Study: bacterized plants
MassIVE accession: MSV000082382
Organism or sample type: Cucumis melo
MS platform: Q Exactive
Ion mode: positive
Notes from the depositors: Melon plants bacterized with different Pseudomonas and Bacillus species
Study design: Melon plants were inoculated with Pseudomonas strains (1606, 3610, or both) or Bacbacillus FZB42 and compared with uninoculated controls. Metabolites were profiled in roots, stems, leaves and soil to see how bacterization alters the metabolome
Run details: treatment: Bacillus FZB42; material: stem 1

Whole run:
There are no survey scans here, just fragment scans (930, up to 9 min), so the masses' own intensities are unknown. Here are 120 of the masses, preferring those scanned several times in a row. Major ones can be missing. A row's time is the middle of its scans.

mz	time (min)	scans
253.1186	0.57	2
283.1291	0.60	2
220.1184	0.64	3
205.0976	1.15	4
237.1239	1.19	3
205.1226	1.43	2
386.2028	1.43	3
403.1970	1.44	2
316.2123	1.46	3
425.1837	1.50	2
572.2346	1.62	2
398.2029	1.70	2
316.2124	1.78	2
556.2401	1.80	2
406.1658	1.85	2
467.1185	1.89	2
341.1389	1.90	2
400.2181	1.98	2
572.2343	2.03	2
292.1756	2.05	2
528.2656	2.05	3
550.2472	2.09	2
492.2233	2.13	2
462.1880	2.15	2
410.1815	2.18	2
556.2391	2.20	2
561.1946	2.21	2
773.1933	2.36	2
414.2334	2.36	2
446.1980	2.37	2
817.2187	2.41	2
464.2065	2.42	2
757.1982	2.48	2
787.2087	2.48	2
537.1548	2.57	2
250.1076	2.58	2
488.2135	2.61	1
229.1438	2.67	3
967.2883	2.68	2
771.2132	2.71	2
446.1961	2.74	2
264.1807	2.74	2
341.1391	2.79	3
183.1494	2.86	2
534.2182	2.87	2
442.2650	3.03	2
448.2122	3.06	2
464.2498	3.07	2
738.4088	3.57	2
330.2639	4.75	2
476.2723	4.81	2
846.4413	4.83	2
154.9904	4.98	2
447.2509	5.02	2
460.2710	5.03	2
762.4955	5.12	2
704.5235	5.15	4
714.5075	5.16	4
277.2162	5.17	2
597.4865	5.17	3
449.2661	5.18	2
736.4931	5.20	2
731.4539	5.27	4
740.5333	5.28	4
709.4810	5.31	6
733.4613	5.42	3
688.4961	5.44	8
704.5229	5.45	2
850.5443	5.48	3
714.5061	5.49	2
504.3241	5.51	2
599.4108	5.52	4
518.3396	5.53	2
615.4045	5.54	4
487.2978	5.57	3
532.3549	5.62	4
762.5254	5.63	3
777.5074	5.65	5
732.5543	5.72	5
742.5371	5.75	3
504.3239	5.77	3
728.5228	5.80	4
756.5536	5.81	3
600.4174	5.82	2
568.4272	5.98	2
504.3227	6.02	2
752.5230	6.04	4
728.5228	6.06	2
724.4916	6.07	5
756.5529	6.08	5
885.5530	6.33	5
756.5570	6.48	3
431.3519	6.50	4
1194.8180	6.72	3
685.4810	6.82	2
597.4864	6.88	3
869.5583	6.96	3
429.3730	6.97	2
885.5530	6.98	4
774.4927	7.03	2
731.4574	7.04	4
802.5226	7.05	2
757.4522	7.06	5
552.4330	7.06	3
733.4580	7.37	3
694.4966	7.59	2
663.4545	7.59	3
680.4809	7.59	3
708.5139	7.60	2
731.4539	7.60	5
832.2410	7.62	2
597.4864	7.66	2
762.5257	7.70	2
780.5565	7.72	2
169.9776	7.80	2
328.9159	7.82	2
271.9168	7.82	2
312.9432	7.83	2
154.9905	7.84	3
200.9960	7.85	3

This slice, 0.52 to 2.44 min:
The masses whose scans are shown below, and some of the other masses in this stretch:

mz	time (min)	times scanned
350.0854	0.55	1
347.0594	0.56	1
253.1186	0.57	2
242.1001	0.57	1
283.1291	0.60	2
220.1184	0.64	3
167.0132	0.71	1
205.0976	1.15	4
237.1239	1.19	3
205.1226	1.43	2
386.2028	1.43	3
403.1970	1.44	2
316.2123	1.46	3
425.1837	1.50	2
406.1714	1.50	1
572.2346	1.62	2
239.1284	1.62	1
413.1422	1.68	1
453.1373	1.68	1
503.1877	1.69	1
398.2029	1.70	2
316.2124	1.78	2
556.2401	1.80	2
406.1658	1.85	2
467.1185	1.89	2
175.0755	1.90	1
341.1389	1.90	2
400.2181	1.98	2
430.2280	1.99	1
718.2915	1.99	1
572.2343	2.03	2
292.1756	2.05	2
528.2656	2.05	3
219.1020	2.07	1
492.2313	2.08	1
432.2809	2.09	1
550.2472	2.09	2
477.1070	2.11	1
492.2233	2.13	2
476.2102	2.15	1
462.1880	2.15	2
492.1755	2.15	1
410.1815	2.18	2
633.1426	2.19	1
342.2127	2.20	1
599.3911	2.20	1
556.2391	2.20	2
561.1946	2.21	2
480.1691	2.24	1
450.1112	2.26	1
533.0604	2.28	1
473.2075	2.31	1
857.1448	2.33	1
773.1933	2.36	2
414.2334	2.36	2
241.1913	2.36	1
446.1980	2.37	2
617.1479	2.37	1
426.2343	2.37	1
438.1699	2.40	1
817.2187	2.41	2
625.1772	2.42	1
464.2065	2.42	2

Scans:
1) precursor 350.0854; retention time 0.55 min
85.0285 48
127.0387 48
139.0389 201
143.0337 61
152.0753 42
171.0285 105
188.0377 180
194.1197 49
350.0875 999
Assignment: Low-mass fragments fit 139.0389 C7H7O3+, 127.0387 C6H7O3+, 85.0285 C4H5O2+. Formula: undetermined. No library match.

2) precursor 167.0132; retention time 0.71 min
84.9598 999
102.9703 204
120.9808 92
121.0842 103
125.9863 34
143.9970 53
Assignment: Reads as inorganic or metal-containing ion. Confidence 0.80.

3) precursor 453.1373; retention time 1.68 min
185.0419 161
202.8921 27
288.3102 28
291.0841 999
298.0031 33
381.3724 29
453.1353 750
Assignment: Tentative composition C19H26NaO11+. Confidence 0.86.
Possible structures for C19H26O11 [M+Na]+ (probability):
10-O-Acetylgeniposide, COC(=O)C1=COC(OC2OC(CO)C(O)C(O)C2O)C2C(COC(C)=O)=CCC12, p=0.10
something else, p=0.90
Peak assignments:
185.0419 C6H10NaO5+
291.0841 C13H16NaO6+
453.1353 precursor

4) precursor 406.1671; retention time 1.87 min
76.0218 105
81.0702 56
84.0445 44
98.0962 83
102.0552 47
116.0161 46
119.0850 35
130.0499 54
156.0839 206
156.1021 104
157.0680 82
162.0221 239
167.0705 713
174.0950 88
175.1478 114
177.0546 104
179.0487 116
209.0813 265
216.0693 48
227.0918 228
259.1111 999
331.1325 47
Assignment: Low-mass fragments fit 156.1021 C8H14NO2+, 130.0499 C5H8NO3+, 98.0962 C6H12N+, 81.0702 C6H9+. Tentative formulas, best first: C21H28NO5S+, score 0.10. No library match.

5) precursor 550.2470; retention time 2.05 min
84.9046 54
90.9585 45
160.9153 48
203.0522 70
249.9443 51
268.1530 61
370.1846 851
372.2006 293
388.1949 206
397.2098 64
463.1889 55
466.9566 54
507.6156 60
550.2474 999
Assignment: Ion C22H41NNaO13+, likely [M+Na]+ of C22H41NO13; structure open. Confidence 0.73.
Peak assignments:
203.0522 C6H12NaO6+
268.1530 C12H23NNaO4+
370.1846 C16H29NNaO7+
388.1949 C16H31NNaO8+
550.2474 precursor

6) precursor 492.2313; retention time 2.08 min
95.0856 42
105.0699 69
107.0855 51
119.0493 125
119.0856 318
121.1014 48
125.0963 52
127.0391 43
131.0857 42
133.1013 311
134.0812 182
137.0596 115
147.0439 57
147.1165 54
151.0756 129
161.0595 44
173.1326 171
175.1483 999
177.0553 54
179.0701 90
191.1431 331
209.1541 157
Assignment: Low-mass fragments fit 173.1326 C13H17+, 147.1165 C11H15+, 134.0812 C5H12NO3+, 133.1013 C10H13+, 125.0963 C8H13O+, 119.0856 C9H11+, 107.0855 C8H11+, 105.0699 C8H9+. Formula: undetermined. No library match.

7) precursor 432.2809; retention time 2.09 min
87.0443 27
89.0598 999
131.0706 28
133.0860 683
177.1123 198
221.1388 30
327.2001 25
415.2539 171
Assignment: Likely Nonaethylene glycol, OCCOCCOCCOCCOCCOCCOCCOCCOCCO (C18H38O10, [M+NH4]+). Confidence 0.88.
Possible structures for C18H38O10 [M+NH4]+ (probability):
Nonaethylene glycol, OCCOCCOCCOCCOCCOCCOCCOCCOCCO, p=0.88
something else, p=0.12
Peak assignments:
89.0598 C4H9O2+ from *CCOCCO
133.0860 C6H13O3+ from *CCOCCOCCO
177.1123 C8H17O4+ from *CCOCCOCCOCCO
415.2539 C18H39O10+ loss of NH3

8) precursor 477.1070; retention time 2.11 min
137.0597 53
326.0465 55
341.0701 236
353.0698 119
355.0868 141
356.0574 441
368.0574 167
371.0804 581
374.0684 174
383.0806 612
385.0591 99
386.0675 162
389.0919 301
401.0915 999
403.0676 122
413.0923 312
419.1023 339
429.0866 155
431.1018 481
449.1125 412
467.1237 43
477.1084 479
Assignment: Mass differences fit CO to 449.1125, CH2O2 to 431.1018. Tentative formulas, best first: C28H17N2O6+, score 0.08. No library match.

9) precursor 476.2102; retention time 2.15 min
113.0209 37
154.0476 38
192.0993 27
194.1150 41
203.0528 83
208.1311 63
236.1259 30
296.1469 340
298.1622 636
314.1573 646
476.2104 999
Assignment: Ion C19H35NNaO11+, likely [M+Na]+ of C19H35NO11; structure open. Confidence 0.86.
Peak assignments:
113.0209 C3H6NaO3+
154.0476 C5H9NNaO3+
192.0993 C9H15NNaO2+
194.1150 C9H17NNaO2+
203.0528 C6H12NaO6+
208.1311 C10H19NNaO2+
236.1259 C11H19NNaO3+
296.1469 C13H23NNaO5+
298.1622 C13H25NNaO5+
314.1573 C13H25NNaO6+
476.2104 precursor

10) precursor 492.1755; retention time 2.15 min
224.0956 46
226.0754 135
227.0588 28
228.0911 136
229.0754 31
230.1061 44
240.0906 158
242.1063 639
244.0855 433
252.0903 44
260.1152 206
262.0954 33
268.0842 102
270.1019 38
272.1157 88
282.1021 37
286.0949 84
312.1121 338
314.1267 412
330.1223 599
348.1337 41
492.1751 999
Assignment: Mass differences fit C6H10O5 to 330.1223, C6H12O6 to 312.1121. Formula: undetermined. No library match.

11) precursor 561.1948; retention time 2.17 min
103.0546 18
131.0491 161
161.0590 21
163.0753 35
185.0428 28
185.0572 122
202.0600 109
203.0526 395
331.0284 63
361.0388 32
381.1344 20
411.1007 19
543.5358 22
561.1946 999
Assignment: [M+Na]+ of C26H34O12; a weak lead is COc1cc(C(OC2OC(CO)C(O)C(O)C2O)C(CO)Oc2ccc(C=CCO)cc2OC)ccc1O or something close to it. Confidence 0.51.
Possible structures for C26H34O12 [M+Na]+ (probability):
COc1cc(C(OC2OC(CO)C(O)C(O)C2O)C(CO)Oc2ccc(C=CCO)cc2OC)ccc1O, p=0.24
COc1ccc(C(OC2OC(CO)C(O)C(O)C2O)C(CO)Oc2ccc(C=CCO)cc2OC)cc1O, p=0.03
something else, p=0.73
Peak assignments:
103.0546 C8H7+
131.0491 C9H7O+
161.0590 C10H9O2+
163.0753 C10H11O2+
185.0428 C6H10NaO5+
185.0572 C10H10NaO2+
202.0600 C10H11NaO3+•
203.0526 C6H12NaO6+
331.0284 C10H12NaO11+
361.0388 C11H14NaO12+
561.1946 precursor

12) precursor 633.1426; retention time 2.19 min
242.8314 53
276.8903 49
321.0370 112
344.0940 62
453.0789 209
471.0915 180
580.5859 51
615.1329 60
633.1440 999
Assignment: Ion C27H30NaO16+, likely [M+Na]+ of C27H30O16; structure open. Confidence 0.72.
Possible structures for C27H30O16 [M+Na]+ (probability):
Lutonarin, O=c1cc(-c2ccc(O)c(O)c2)oc2cc(OC3OC(CO)C(O)C(O)C3O)c(C3OC(CO)C(O)C(O)C3O)c(O)c12, p=0.07
O=c1c(O)c(-c2ccc(O)cc2)oc2c(C3OC(CO)C(O)C(O)C3O)c(OC3OC(CO)C(O)C(O)C3O)cc(O)c12, p=0.04
something else, p=0.89
Peak assignments:
321.0370 C16H10NaO6+
453.0789 C21H18NaO10+
615.1329 C27H28NaO15+ loss of H2O
633.1440 precursor

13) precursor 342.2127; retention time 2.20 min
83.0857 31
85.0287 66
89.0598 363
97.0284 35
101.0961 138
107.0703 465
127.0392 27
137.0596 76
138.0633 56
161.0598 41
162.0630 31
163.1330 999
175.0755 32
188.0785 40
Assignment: Likely CCCCOCCOCCOC1OC(CO)C(O)C(O)C1O or a close isomer (C14H28O8, [M+NH4]+). Confidence 0.74.
Peak assignments:
85.0287 C4H5O2+
89.0598 C4H9O2+
101.0961 C6H13O+
107.0703 C4H11O3+
137.0596 C8H9O2+
161.0598 C10H9O2+
163.1330 C8H19O3+

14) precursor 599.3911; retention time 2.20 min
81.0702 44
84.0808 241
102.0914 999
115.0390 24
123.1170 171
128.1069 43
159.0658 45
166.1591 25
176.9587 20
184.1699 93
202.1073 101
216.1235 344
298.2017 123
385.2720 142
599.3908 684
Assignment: Low-mass fragments fit 123.1170 C9H15+, 102.0914 C5H12NO+, 84.0808 C5H10N+. Possible markers: 84.0808 (lysine or pipecolate immonium). Formula: undetermined. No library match.

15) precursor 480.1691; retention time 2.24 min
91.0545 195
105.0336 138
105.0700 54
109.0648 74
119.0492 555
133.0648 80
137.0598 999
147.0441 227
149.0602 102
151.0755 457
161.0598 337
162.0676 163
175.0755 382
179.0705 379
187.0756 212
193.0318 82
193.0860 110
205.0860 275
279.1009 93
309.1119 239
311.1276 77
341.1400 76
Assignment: Tentative composition C23H30NO8S+. Confidence 0.79.
Peak assignments:
91.0545 C7H7+
105.0336 C7H5O+
105.0700 C8H9+
109.0648 C7H9O+
119.0492 C8H7O+
133.0648 C9H9O+
137.0598 C8H9O2+
147.0441 C9H7O2+
149.0602 C9H9O2+
151.0755 C9H11O2+
161.0598 C10H9O2+
162.0676 C10H10O2+•
175.0755 C11H11O2+
179.0705 C10H11O3+
187.0756 C12H11O2+
193.0318 C10H9O2S+
193.0860 C11H13O3+
205.0860 C12H13O3+
279.1009 C18H15O3+
309.1119 C19H17O4+
311.1276 C19H19O4+
341.1400 C20H21O5+

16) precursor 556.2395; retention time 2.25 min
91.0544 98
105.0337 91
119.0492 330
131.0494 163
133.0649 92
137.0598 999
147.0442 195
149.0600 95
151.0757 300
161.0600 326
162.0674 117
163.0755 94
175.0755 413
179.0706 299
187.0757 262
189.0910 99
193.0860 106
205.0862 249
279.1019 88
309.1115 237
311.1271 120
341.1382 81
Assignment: Appears at about the same time as scan 11, and the two masses fit one molecule, C26H34O12, as [M+Na]+ there and [M+NH4]+ here. [M+NH4]+ of C26H34O12; a weak lead is COc1cc(C(OC2OC(CO)C(O)C(O)C2O)C(CO)Oc2ccc(C=CCO)cc2OC)ccc1O or something close to it. Confidence 0.53.
Peak assignments:
91.0544 C7H7+
105.0337 C7H5O+
119.0492 C8H7O+
131.0494 C9H7O+
133.0649 C9H9O+
137.0598 C8H9O2+
147.0442 C9H7O2+
149.0600 C9H9O2+
151.0757 C9H11O2+
161.0600 C10H9O2+
162.0674 C10H10O2+•
163.0755 C10H11O2+
175.0755 C11H11O2+
179.0706 C10H11O3+
187.0757 C12H11O2+
189.0910 C12H13O2+
193.0860 C11H13O3+
205.0862 C12H13O3+
279.1019 C18H15O3+

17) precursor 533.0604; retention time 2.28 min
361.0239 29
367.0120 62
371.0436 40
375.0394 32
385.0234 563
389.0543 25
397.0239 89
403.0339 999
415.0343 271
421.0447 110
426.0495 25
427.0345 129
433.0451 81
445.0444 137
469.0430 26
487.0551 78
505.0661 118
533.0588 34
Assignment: Mass differences fit CO to 505.0661. Tentative formulas, best first: C14H22NaO20+, score 0.22. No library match.

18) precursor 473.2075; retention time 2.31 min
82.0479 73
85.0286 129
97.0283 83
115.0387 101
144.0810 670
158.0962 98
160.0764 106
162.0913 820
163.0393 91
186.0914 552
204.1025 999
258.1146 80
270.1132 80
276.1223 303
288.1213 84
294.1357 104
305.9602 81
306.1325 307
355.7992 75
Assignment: Low-mass fragments fit 158.0962 C11H12N+, 144.0810 C10H10N+, 115.0387 C5H7O3+, 97.0283 C5H5O2+, 85.0286 C4H5O2+. Formula: undetermined. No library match.

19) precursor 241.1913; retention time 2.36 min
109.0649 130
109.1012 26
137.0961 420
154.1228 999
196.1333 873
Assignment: Ion C13H25N2O2+, likely [M+H]+ of C13H24N2O2; structure open. Confidence 0.83.
Peak assignments:
109.0649 C7H9O+
137.0961 C9H13O+
154.1228 C9H16NO+ loss of C4H9NO
196.1333 C11H18NO2+ loss of C2H7N

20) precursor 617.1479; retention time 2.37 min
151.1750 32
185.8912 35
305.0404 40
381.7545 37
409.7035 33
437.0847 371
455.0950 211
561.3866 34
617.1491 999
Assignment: [M+Na]+ of C27H30O15: Saponarin, O=c1cc(-c2ccc(O)cc2)oc2cc(OC3OC(CO)C(O)C(O)C3O)c(C3OC(CO)C(O)C(O)C3O)c(O)c12, or an isomer much like it. A better scan would help confirm this. Confidence 0.93.
Peak assignments:
437.0847 C21H18NaO9+
455.0950 C21H20NaO10+
617.1491 precursor

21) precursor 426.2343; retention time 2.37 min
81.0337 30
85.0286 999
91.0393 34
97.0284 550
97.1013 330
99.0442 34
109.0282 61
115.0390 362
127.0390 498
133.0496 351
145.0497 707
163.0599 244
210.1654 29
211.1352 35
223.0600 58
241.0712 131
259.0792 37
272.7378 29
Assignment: Ion C18H36NO10+, likely [M+NH4]+ of C18H32O10; structure open. Confidence 0.88.
Peak assignments:
85.0286 C4H5O2+
97.0284 C5H5O2+
97.1013 C7H13+
109.0282 C6H5O2+
115.0390 C5H7O3+
127.0390 C6H7O3+
133.0496 C5H9O4+
145.0497 C6H9O4+
163.0599 C6H11O5+
223.0600 C11H11O5+

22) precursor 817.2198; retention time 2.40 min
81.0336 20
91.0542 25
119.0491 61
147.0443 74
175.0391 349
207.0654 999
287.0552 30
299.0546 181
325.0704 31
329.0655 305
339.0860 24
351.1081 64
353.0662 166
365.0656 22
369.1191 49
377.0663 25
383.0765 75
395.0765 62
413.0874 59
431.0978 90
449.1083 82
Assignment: [M+H]+ of C38H40O20; a weak lead is 7-O-(6-sinapoylglucosyl)isoorientin, COc1cc(C=CC(=O)OCC2OC(Oc3cc4oc(-c5ccc(O)c(O)c5)cc(=O)c4c(O)c3C3OC(CO)C(O)C(O)C3O)C(O)C(O)C2O)cc(OC)c1O or something close to it. Confidence 0.53.
Possible structures for C38H40O20 [M+H]+ (probability):
7-O-(6-sinapoylglucosyl)isoorientin, COc1cc(C=CC(=O)OCC2OC(Oc3cc4oc(-c5ccc(O)c(O)c5)cc(=O)c4c(O)c3C3OC(CO)C(O)C(O)C3O)C(O)C(O)C2O)cc(OC)c1O, p=0.27
something else, p=0.73
Peak assignments:
119.0491 C8H7O+
147.0443 C9H7O2+
175.0391 C10H7O3+
207.0654 C11H11O4+
299.0546 C16H11O6+
329.0655 C17H13O7+
351.1081 C17H19O8+
353.0662 C19H13O7+
369.1191 C17H21O9+
383.0765 C20H15O8+
395.0765 C21H15O8+
413.0874 C21H17O9+
431.0978 C21H19O10+
449.1083 C21H21O11+

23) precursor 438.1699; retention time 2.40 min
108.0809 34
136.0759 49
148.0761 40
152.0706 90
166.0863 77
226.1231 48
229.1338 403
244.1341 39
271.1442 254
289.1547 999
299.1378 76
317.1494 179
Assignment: Tentative formulas, best first: C20H28N3O6S+, score 0.56. The first would be C20H27N3O6S as [M+H]+. Assuming C20H28N3O6S+: fragment formulas: 317.1494 C17H21N2O4+, 289.1547 C16H21N2O3+, 271.1442 C16H19N2O2+, 229.1338 C14H17N2O+, 166.0863 C9H12NO2+, 152.0706 C8H10NO2+, 136.0759 C8H10NO+. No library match.

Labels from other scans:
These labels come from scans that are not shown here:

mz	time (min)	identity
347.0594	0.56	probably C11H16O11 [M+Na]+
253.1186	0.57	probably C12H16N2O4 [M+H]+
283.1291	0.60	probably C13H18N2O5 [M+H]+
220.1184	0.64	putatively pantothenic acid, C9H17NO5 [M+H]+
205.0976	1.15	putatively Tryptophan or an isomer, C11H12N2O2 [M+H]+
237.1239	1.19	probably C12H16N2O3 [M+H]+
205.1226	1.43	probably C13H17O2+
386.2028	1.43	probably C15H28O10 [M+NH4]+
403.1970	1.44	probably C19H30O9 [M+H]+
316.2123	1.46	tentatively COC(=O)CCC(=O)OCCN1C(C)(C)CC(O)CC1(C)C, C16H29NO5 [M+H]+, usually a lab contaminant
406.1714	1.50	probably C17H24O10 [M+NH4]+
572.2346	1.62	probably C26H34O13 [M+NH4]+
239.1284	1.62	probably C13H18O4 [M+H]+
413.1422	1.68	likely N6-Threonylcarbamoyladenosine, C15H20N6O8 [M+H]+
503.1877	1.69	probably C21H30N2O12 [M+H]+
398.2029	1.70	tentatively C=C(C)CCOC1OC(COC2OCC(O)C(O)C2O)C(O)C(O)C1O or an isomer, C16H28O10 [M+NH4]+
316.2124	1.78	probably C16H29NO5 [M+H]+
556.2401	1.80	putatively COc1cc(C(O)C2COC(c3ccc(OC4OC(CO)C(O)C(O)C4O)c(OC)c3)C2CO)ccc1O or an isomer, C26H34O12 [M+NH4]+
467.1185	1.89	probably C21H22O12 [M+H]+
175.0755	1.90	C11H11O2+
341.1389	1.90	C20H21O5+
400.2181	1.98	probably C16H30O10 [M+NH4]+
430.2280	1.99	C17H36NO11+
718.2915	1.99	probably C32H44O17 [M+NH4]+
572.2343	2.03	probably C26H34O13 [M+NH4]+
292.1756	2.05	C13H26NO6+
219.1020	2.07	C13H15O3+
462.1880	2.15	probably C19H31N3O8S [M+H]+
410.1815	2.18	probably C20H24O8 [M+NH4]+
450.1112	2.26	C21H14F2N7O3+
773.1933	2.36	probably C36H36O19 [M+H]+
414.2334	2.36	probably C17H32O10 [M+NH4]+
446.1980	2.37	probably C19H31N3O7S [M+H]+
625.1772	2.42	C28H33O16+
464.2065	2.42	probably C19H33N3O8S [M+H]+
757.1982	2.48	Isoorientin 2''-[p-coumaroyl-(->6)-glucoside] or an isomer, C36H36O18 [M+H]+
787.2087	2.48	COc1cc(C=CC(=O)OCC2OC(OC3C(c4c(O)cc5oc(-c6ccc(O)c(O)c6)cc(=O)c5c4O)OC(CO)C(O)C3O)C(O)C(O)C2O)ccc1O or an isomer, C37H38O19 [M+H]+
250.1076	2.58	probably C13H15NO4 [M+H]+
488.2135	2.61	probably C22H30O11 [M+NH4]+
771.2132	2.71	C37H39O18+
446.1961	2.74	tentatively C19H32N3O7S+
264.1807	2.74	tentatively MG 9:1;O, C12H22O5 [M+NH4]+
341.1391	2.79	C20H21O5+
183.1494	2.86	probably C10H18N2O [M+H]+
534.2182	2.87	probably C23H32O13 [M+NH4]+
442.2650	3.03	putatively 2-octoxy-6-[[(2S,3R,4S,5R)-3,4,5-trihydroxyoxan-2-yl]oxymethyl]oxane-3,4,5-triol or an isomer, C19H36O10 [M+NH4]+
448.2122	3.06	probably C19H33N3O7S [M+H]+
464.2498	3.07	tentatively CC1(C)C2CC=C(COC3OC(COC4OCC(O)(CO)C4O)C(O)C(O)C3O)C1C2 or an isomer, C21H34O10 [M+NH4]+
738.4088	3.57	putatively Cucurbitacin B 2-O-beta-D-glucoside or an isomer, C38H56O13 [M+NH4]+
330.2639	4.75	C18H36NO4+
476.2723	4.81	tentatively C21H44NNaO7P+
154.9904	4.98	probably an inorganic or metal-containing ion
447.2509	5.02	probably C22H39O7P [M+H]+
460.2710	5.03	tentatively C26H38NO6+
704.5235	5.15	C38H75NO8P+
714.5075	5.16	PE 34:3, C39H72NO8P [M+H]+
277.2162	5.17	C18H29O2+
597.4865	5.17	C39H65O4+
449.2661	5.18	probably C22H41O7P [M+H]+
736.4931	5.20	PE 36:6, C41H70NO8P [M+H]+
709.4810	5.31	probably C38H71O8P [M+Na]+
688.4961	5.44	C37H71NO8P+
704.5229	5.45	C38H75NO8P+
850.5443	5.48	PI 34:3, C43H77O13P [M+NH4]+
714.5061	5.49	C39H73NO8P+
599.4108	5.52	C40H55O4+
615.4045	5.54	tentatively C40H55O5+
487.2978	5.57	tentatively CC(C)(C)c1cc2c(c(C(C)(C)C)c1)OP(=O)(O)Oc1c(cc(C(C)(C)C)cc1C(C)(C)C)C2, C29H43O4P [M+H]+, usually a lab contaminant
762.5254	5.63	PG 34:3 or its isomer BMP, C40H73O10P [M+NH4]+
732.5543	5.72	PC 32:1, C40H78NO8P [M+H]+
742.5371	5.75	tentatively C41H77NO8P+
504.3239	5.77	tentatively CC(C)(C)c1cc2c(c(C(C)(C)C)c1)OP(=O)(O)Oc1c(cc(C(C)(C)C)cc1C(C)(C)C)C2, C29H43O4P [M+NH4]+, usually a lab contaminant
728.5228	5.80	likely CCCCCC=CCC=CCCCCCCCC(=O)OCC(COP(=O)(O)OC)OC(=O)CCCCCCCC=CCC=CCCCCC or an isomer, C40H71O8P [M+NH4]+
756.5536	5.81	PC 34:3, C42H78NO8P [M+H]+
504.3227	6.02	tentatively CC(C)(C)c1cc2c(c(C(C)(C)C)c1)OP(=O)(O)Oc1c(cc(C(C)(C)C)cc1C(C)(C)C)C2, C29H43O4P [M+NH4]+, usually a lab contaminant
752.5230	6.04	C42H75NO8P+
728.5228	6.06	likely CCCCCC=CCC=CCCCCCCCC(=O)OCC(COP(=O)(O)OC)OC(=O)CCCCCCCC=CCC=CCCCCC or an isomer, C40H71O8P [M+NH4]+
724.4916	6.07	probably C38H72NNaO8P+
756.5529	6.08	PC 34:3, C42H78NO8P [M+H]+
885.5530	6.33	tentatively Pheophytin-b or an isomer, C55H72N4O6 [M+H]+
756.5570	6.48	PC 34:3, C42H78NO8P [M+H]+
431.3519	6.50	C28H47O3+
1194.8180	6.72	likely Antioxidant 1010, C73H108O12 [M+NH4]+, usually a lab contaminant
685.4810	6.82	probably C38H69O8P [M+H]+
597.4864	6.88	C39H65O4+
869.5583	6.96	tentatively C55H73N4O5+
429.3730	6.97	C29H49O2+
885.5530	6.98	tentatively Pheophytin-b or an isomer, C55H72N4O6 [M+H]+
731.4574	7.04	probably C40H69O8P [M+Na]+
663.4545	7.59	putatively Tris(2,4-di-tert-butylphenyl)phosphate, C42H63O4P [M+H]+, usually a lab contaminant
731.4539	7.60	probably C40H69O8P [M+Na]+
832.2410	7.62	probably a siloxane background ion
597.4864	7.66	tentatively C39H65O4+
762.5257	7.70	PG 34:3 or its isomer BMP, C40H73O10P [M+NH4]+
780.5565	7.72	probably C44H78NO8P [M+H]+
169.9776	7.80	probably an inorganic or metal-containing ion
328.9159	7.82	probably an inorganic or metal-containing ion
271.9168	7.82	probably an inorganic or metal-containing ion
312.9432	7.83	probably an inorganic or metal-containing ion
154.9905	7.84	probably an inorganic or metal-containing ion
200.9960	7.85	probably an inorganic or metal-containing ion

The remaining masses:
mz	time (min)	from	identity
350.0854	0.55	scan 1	not assigned
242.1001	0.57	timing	probably [M+Na]+ of the molecule that gives 220.1184 (putatively pantothenic acid)
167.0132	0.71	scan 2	probably an inorganic or metal-containing ion
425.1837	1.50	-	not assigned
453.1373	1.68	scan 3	tentatively C19H26NaO11+
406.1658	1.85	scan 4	not assigned
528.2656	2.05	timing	probably [M+H]+ of the molecule that gives 550.2472 (C22H41NO13)
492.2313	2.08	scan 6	not assigned
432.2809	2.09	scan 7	likely Nonaethylene glycol, C18H38O10 [M+NH4]+, usually a lab contaminant
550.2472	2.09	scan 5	probably C22H41NO13 [M+Na]+
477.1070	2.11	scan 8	not assigned
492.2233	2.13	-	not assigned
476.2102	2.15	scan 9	probably C19H35NO11 [M+Na]+
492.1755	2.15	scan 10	not assigned
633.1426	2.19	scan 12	probably C27H30O16 [M+Na]+
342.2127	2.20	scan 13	likely CCCCOCCOCCOC1OC(CO)C(O)C(O)C1O or an isomer, C14H28O8 [M+NH4]+, usually a lab contaminant
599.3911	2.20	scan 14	not assigned
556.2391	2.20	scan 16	tentatively COc1cc(C(OC2OC(CO)C(O)C(O)C2O)C(CO)Oc2ccc(C=CCO)cc2OC)ccc1O or an isomer, C26H34O12 [M+NH4]+
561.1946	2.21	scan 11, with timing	probably [M+Na]+ of the molecule that gives 556.2391 (C26H34O12)
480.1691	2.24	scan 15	tentatively C23H30NO8S+
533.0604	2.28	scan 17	not assigned
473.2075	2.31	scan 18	not assigned
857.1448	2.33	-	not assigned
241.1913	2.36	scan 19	probably C13H24N2O2 [M+H]+
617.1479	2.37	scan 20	likely Saponarin or an isomer, C27H30O15 [M+Na]+
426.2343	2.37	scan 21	probably C18H32O10 [M+NH4]+
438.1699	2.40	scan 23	not assigned
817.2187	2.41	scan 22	tentatively 7-O-(6-sinapoylglucosyl)isoorientin or an isomer, C38H40O20 [M+H]+
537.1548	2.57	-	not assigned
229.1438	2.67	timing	probably [M+H-H2O]+ of the molecule that gives 264.1807 (tentatively MG 9:1;O)
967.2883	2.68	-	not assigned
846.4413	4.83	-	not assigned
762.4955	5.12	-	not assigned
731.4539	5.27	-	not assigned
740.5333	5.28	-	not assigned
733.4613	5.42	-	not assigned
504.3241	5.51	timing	probably [M+NH4]+ of the molecule that gives 487.2978 (C29H43O4P), usually a lab contaminant
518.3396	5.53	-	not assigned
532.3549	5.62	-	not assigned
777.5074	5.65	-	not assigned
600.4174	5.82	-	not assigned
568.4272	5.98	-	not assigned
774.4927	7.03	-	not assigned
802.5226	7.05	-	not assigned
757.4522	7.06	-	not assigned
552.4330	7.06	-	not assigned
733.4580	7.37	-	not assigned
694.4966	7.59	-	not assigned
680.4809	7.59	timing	probably [M+NH4]+ of the molecule that gives 663.4545 (putatively Tris(2,4-di-tert-butylphenyl)phosphate), usually a lab contaminant
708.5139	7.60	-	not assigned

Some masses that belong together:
- At 0.64 min, 2 masses probably come from one molecule, putatively pantothenic acid (C9H17NO5): 220.1184 [M+H]+ and 242.1001 [M+Na]+.
- At 2.09 min, 2 masses probably come from one molecule, C22H41NO13: 550.2472 [M+Na]+ and 528.2656 [M+H]+.
- At 2.20 min, 2 masses probably come from one molecule, tentatively COc1cc(C(OC2OC(CO)C(O)C(O)C2O)C(CO)Oc2ccc(C=CCO)cc2OC)ccc1O or an isomer (C26H34O12): 556.2391 [M+NH4]+ and 561.1946 [M+Na]+.
- At 2.74 min, 2 masses probably come from one molecule, tentatively MG 9:1;O (C12H22O5): 264.1807 [M+NH4]+ and 229.1438 [M+H-H2O]+.
- At 5.57 min, 2 masses probably come from one molecule, tentatively CC(C)(C)c1cc2c(c(C(C)(C)C)c1)OP(=O)(O)Oc1c(cc(C(C)(C)C)cc1C(C)(C)C)C2 (C29H43O4P), usually a lab contaminant: 487.2978 [M+H]+ and 504.3241 [M+NH4]+.
- At 7.59 min, 2 masses probably come from one molecule, putatively Tris(2,4-di-tert-butylphenyl)phosphate (C42H63O4P), usually a lab contaminant: 663.4545 [M+H]+ and 680.4809 [M+NH4]+.